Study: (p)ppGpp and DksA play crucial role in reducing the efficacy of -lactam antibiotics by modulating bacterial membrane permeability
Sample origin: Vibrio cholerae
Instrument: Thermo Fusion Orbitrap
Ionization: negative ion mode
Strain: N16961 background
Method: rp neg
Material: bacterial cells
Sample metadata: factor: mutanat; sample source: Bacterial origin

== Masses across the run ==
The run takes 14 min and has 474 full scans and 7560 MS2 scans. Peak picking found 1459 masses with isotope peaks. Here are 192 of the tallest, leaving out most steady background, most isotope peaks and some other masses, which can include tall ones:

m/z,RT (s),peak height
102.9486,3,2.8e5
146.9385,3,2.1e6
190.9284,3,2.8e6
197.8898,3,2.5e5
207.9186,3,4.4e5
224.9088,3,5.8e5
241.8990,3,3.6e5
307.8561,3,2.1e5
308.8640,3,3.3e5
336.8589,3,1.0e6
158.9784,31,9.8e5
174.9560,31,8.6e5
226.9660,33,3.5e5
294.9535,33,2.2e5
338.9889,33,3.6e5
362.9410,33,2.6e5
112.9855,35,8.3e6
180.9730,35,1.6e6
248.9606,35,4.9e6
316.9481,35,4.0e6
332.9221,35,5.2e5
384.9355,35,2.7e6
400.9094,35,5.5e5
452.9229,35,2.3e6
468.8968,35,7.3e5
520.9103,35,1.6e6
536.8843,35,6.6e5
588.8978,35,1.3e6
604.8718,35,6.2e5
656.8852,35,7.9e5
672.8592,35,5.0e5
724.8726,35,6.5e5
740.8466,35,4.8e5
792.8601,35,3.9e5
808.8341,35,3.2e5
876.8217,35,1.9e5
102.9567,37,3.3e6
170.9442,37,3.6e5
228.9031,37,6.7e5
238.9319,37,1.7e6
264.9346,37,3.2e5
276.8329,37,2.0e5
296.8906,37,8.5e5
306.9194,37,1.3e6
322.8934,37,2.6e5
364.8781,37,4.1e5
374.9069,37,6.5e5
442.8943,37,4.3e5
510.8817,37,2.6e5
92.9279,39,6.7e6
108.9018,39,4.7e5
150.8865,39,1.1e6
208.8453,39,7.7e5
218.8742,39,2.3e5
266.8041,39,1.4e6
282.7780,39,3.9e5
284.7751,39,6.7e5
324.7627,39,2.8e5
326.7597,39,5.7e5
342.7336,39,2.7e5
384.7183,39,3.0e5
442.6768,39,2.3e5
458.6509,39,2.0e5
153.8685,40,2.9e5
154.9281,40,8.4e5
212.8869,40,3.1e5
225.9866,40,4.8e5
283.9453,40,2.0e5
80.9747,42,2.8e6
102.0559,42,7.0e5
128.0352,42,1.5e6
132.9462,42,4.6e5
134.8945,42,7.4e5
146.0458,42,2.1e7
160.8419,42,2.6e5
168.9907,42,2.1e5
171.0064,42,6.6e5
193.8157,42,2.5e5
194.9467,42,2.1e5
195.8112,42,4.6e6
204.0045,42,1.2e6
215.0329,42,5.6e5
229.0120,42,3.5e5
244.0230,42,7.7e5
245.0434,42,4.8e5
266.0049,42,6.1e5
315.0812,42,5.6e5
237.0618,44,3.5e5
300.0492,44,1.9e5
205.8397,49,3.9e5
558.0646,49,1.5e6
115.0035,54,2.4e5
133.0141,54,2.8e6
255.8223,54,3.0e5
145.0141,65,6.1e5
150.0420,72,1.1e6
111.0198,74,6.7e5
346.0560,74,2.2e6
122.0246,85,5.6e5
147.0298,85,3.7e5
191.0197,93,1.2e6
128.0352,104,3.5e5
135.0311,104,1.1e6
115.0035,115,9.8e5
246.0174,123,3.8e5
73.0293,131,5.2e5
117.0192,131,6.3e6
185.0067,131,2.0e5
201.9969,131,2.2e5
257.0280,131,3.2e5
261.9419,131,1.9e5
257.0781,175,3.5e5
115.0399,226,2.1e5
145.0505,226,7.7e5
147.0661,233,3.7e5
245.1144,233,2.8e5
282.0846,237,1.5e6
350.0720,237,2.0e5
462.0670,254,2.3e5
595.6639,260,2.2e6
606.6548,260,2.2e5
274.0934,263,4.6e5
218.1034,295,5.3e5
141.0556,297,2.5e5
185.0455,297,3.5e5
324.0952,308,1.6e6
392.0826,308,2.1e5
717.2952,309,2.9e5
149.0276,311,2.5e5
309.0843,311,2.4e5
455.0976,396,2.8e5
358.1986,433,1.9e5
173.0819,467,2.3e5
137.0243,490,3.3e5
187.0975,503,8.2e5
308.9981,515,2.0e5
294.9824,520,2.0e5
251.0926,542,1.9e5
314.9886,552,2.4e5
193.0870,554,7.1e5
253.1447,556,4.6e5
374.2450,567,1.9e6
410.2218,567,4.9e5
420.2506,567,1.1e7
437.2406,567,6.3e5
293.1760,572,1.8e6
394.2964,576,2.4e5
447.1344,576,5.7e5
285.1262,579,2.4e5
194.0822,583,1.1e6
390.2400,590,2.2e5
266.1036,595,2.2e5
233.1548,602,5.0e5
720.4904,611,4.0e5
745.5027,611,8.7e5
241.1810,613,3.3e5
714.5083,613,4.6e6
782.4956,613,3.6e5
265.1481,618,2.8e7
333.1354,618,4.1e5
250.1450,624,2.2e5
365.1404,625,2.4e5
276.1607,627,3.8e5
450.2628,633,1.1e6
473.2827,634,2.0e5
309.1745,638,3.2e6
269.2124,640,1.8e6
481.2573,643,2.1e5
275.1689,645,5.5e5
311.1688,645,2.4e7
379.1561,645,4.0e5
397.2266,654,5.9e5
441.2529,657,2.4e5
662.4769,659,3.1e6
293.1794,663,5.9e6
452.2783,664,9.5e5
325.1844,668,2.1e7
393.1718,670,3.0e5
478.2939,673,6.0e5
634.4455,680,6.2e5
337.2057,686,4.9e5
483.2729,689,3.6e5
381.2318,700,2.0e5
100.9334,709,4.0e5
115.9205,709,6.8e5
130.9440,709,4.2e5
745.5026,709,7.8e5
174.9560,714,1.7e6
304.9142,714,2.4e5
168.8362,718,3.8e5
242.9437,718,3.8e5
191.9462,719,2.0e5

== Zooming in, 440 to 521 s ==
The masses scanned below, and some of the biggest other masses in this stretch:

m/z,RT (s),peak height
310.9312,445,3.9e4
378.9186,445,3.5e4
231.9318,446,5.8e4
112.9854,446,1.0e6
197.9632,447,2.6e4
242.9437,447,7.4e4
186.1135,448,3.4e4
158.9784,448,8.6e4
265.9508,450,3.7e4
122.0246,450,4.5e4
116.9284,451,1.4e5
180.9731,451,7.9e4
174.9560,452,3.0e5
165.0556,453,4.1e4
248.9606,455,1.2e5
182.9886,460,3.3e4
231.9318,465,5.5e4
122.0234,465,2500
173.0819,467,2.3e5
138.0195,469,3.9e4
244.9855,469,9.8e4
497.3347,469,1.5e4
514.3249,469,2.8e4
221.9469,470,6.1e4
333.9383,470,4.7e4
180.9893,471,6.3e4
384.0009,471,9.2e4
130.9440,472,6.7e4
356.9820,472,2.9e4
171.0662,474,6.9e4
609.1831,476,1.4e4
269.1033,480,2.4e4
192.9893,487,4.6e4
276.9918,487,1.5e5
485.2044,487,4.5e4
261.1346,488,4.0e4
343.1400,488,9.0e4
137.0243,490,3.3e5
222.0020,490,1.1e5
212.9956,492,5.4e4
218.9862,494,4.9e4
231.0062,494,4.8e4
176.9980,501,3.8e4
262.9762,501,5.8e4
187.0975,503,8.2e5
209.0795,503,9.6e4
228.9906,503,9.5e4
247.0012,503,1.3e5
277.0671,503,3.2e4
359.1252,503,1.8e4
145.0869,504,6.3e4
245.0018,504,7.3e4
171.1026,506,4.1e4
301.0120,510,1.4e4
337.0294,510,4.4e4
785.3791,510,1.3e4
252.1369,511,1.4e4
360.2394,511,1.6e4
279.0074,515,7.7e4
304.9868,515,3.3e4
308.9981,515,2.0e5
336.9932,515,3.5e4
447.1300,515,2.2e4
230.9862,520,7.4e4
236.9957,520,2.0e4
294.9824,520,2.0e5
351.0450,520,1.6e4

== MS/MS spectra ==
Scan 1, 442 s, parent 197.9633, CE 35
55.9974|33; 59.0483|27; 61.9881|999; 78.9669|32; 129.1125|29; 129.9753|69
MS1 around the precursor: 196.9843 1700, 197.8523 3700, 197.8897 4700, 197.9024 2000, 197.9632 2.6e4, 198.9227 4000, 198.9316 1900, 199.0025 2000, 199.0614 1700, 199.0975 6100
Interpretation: Candidate ion formulas, none certain: C4H5ClNO4S-, score 0.35.

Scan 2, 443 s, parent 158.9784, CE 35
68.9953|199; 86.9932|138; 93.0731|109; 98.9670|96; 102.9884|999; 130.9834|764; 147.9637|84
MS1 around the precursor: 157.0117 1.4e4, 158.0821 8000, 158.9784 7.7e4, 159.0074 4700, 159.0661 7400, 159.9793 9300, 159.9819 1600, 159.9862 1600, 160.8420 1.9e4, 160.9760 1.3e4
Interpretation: Probably not a sample metabolite as such: magnesium adduct ion, MgC3H3O6-.

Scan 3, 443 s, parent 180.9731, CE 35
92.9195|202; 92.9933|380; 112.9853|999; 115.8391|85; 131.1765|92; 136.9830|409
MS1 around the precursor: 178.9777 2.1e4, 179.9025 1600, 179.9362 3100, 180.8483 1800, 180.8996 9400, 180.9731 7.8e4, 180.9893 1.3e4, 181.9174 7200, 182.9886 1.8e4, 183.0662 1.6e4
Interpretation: Likely Trifluoroacetic acid, O=C(O)C(F)(F)F (C2HF3O2, [M-H+HCOONa]-). Another ion of the same compound would help confirm this.
Annotated peaks: 112.9853: C2F3O2- (CHNaO2 lost); 136.9830: C2HF3NaO2- (CO2 lost)

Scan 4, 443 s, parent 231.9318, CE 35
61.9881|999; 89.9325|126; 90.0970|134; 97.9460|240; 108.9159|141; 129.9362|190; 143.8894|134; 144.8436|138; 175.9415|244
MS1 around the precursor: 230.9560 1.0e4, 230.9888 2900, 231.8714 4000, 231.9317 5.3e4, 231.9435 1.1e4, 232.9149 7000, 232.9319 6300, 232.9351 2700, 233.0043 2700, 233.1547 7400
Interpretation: Likely inorganic or metal-containing ion.

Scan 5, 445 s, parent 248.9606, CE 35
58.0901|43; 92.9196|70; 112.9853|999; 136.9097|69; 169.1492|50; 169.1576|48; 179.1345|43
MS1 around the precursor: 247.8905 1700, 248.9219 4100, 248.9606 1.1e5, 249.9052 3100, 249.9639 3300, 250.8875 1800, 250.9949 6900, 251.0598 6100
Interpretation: Likely inorganic or metal-containing ion. This scan alone may not settle the call.

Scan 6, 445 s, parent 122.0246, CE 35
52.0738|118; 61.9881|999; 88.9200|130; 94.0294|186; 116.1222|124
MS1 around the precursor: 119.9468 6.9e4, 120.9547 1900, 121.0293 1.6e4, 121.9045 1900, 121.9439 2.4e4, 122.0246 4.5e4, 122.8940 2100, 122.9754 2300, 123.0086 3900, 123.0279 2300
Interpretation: Ion formula probably C6H4NO2-. This scan alone may not settle the call. Much of the strong signal is not assigned to this ion.

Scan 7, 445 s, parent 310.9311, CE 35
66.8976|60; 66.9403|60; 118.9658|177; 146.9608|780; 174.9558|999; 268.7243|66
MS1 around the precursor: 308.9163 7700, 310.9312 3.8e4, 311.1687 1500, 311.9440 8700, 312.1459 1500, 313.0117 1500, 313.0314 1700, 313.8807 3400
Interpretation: Likely inorganic or metal-containing ion.

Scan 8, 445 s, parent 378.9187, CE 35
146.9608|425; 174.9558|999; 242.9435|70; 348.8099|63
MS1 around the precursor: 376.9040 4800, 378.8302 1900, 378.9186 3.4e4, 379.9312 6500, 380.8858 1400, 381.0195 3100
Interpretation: Likely inorganic or metal-containing ion.

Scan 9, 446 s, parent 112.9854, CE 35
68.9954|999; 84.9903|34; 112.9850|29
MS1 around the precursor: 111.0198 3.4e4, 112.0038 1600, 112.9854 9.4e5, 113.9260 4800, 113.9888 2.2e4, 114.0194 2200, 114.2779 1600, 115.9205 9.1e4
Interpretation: [M-H]- of C2HF3O2; best candidate, uncertain: Trifluoroacetic acid, O=C(O)C(F)(F)F.
Annotated peaks: 68.9954: CF3- (CO2 lost); 112.9850: C2F3O2- (precursor)
Chance of each structure for C2HF3O2 [M-H]-: Trifluoroacetic acid, O=C(O)C(F)(F)F, p=0.60; something else, p=0.40

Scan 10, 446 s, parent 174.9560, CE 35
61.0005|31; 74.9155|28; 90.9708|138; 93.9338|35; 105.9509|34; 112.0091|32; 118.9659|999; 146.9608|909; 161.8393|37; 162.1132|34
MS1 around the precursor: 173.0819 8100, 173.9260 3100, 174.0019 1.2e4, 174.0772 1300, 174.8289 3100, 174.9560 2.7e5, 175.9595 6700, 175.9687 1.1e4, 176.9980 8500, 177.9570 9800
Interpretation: Probably not a sample metabolite as such: calcium adduct ion, CaC3H3O6-.

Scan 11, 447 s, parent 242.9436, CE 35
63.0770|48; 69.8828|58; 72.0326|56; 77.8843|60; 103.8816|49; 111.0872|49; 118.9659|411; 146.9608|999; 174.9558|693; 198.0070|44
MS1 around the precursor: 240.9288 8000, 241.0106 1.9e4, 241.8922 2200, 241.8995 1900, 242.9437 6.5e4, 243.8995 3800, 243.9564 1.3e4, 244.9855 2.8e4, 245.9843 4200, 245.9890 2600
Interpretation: Likely inorganic or metal-containing ion. This scan alone may not settle the call.

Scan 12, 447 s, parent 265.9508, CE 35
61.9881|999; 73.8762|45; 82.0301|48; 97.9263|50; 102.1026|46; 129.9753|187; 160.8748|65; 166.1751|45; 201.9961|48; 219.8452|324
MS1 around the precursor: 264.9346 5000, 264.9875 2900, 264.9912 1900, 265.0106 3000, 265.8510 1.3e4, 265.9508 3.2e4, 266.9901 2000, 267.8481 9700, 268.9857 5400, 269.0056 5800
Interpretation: Probably not a sample metabolite as such: salt cluster ion, C3H3NO9Na3-.

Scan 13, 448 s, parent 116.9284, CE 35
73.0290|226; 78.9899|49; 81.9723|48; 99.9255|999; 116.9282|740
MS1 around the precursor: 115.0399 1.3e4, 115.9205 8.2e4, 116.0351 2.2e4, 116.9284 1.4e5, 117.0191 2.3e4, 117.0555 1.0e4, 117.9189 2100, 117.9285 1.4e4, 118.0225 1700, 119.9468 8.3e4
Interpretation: Likely inorganic or metal-containing ion.

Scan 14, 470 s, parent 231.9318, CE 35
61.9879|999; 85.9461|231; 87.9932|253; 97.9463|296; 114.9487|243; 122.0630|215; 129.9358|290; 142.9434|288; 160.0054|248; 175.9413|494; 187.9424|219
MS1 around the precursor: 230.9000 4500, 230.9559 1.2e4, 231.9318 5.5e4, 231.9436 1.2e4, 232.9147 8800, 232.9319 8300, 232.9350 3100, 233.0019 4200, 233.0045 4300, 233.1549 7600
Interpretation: Likely inorganic or metal-containing ion.

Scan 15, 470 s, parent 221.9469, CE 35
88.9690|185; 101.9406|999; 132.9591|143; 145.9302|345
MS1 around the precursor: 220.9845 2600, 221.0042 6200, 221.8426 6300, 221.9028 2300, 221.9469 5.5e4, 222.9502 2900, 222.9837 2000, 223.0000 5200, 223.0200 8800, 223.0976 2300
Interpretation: Likely inorganic or metal-containing ion.

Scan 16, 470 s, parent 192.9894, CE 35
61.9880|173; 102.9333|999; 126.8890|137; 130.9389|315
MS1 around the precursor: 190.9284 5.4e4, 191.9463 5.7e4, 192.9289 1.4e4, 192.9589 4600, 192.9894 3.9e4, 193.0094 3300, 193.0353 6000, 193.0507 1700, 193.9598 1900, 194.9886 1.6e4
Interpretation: Likely inorganic or metal-containing ion. This scan alone may not settle the call.

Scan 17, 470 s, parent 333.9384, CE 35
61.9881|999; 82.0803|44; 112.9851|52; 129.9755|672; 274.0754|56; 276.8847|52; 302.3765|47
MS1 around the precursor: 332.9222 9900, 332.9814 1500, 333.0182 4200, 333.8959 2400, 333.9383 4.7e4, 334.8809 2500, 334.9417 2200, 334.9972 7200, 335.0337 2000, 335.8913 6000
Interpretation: Probably not a sample metabolite as such: salt cluster ion, C4H4NO11Na4-.

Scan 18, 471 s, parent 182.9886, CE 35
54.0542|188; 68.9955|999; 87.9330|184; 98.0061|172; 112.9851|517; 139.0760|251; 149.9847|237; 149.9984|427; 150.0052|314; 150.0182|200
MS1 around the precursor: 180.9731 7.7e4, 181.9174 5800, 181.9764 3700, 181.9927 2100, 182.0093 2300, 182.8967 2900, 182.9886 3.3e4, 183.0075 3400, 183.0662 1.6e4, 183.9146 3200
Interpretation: Ion formula probably C3HF6O2-. This scan alone may not settle the call. Much of the strong signal is not assigned to this ion.

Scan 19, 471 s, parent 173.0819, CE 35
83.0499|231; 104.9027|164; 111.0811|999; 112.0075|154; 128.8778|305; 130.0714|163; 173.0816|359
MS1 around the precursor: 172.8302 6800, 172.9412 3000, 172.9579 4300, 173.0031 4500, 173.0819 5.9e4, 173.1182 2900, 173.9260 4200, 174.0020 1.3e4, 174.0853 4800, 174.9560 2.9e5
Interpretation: Likely Suberic acid, O=C(O)CCCCCCC(=O)O (C8H14O4, [M-H]-). Class: Fatty Acyls.
Annotated peaks: 83.0499: C5H7O- (C3H6O3 lost); 111.0811: C7H11O- (CH2O3 lost); 173.0816: C8H13O4- (precursor)
Chance of each structure for C8H14O4 [M-H]-: Suberic acid, O=C(O)CCCCCCC(=O)O, p=0.74; something else, p=0.26

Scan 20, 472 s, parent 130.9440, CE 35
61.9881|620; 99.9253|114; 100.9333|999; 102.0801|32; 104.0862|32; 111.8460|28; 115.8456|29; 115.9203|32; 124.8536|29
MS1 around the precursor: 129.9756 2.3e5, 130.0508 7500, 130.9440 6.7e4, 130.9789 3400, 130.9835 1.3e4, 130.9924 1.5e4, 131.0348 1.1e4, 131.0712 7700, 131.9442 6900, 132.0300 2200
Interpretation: Likely inorganic or metal-containing ion.

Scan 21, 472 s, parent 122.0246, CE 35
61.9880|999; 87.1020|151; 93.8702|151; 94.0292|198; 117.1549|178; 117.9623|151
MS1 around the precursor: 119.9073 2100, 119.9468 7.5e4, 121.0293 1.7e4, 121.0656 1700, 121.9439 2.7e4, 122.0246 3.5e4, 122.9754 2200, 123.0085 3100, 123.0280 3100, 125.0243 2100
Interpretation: Ion formula probably C6H4NO2-. This scan alone may not settle the call. Much of the strong signal is not assigned to this ion.

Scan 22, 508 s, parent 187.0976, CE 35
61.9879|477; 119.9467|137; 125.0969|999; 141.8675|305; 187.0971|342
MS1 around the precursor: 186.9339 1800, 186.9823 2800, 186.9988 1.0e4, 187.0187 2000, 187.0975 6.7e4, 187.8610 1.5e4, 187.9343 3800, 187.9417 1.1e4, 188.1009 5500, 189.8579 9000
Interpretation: Ion formula C9H15O4-; adduct and structure open.
Annotated peaks: 125.0969: C8H13O- (CH2O3 lost); 187.0971: C9H15O4- (precursor)

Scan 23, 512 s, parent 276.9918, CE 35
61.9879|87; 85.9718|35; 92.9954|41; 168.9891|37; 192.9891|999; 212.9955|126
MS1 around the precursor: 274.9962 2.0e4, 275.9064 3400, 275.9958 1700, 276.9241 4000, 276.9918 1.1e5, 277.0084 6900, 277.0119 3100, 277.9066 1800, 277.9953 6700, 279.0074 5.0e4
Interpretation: Ion formula C6H4F6NaO4-; adduct and structure open. Another ion of the same compound would help confirm this.
Annotated peaks: 192.9891: C5H2F4NaO2- (CH2F2O2 lost); 212.9955: C5H3F5NaO2- (CHFO2 lost)

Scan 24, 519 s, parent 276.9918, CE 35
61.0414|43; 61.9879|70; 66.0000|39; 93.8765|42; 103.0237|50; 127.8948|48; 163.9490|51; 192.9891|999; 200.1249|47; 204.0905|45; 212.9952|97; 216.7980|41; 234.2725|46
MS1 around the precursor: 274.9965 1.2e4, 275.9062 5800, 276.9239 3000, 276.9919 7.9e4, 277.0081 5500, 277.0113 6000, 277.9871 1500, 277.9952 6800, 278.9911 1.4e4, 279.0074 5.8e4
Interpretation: Ion formula C6H4F6NaO4-; adduct and structure open. Another ion of the same compound would help confirm this.
Annotated peaks: 192.9891: C5H2F4NaO2- (CH2F2O2 lost); 212.9952: C5H3F5NaO2- (CHFO2 lost)

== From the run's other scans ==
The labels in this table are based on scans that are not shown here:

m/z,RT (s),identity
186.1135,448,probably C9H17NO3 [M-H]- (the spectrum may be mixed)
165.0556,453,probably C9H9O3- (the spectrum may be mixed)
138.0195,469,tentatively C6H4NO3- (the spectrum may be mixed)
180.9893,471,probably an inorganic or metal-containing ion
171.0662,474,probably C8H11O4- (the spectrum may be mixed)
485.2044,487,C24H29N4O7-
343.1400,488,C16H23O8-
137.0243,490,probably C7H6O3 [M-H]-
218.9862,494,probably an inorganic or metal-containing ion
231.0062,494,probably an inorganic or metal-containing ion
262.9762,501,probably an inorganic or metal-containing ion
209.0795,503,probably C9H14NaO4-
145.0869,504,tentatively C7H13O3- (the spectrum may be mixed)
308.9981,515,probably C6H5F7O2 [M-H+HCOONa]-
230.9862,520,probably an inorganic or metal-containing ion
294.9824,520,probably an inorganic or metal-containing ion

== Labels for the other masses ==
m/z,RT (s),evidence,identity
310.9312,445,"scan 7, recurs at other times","probably an inorganic or metal-containing ion (perhaps background, or a peak's tail)"
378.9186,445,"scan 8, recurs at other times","probably an inorganic or metal-containing ion (perhaps background, or a peak's tail)"
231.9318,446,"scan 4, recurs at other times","probably an inorganic or metal-containing ion (perhaps background, or a peak's tail)"
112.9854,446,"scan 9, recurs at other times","tentatively Trifluoroacetic acid, C2HF3O2 [M-H]-, usually a lab contaminant (perhaps background, or a peak's tail)"
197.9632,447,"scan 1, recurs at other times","unknown (perhaps background, or a peak's tail)"
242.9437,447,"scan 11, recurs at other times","probably an inorganic or metal-containing ion (perhaps background, or a peak's tail)"
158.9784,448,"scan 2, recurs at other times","probably a magnesium adduct ion (perhaps background, or a peak's tail)"
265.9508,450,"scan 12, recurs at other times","probably a salt cluster ion (perhaps background, or a peak's tail)"
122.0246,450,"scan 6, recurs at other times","tentatively C6H4NO2- (the spectrum may be mixed) (perhaps background, or a peak's tail)"
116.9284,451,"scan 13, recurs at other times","probably an inorganic or metal-containing ion (perhaps background, or a peak's tail)"
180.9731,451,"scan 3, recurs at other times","likely Trifluoroacetic acid, C2HF3O2 [M-H+HCOONa]-, usually a lab contaminant (perhaps background, or a peak's tail)"
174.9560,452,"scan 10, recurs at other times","probably a calcium adduct ion (perhaps background, or a peak's tail)"
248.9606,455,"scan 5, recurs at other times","probably an inorganic or metal-containing ion (perhaps background, or a peak's tail)"
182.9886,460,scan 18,tentatively C3HF6O2- (the spectrum may be mixed)
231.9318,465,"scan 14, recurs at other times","probably an inorganic or metal-containing ion (perhaps background, or a peak's tail)"
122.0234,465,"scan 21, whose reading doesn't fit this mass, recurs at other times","unknown (perhaps background, or a peak's tail)"
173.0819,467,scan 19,"likely Suberic acid, C8H14O4 [M-H]-"
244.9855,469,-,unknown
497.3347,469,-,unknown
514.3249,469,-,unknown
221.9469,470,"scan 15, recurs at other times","probably an inorganic or metal-containing ion (perhaps background, or a peak's tail)"
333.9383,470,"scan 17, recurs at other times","probably a salt cluster ion (perhaps background, or a peak's tail)"
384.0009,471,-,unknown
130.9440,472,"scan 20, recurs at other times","probably an inorganic or metal-containing ion (perhaps background, or a peak's tail)"
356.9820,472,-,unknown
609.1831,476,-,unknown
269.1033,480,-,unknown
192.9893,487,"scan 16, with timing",probably an in-source fragment of the molecule that gives 276.9918 (C6H4F6NaO4-)
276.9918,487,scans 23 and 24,probably C6H4F6NaO4-
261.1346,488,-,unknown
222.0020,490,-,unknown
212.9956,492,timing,probably an in-source fragment of the molecule that gives 276.9918 (C6H4F6NaO4-)
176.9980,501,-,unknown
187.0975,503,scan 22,C9H15O4-
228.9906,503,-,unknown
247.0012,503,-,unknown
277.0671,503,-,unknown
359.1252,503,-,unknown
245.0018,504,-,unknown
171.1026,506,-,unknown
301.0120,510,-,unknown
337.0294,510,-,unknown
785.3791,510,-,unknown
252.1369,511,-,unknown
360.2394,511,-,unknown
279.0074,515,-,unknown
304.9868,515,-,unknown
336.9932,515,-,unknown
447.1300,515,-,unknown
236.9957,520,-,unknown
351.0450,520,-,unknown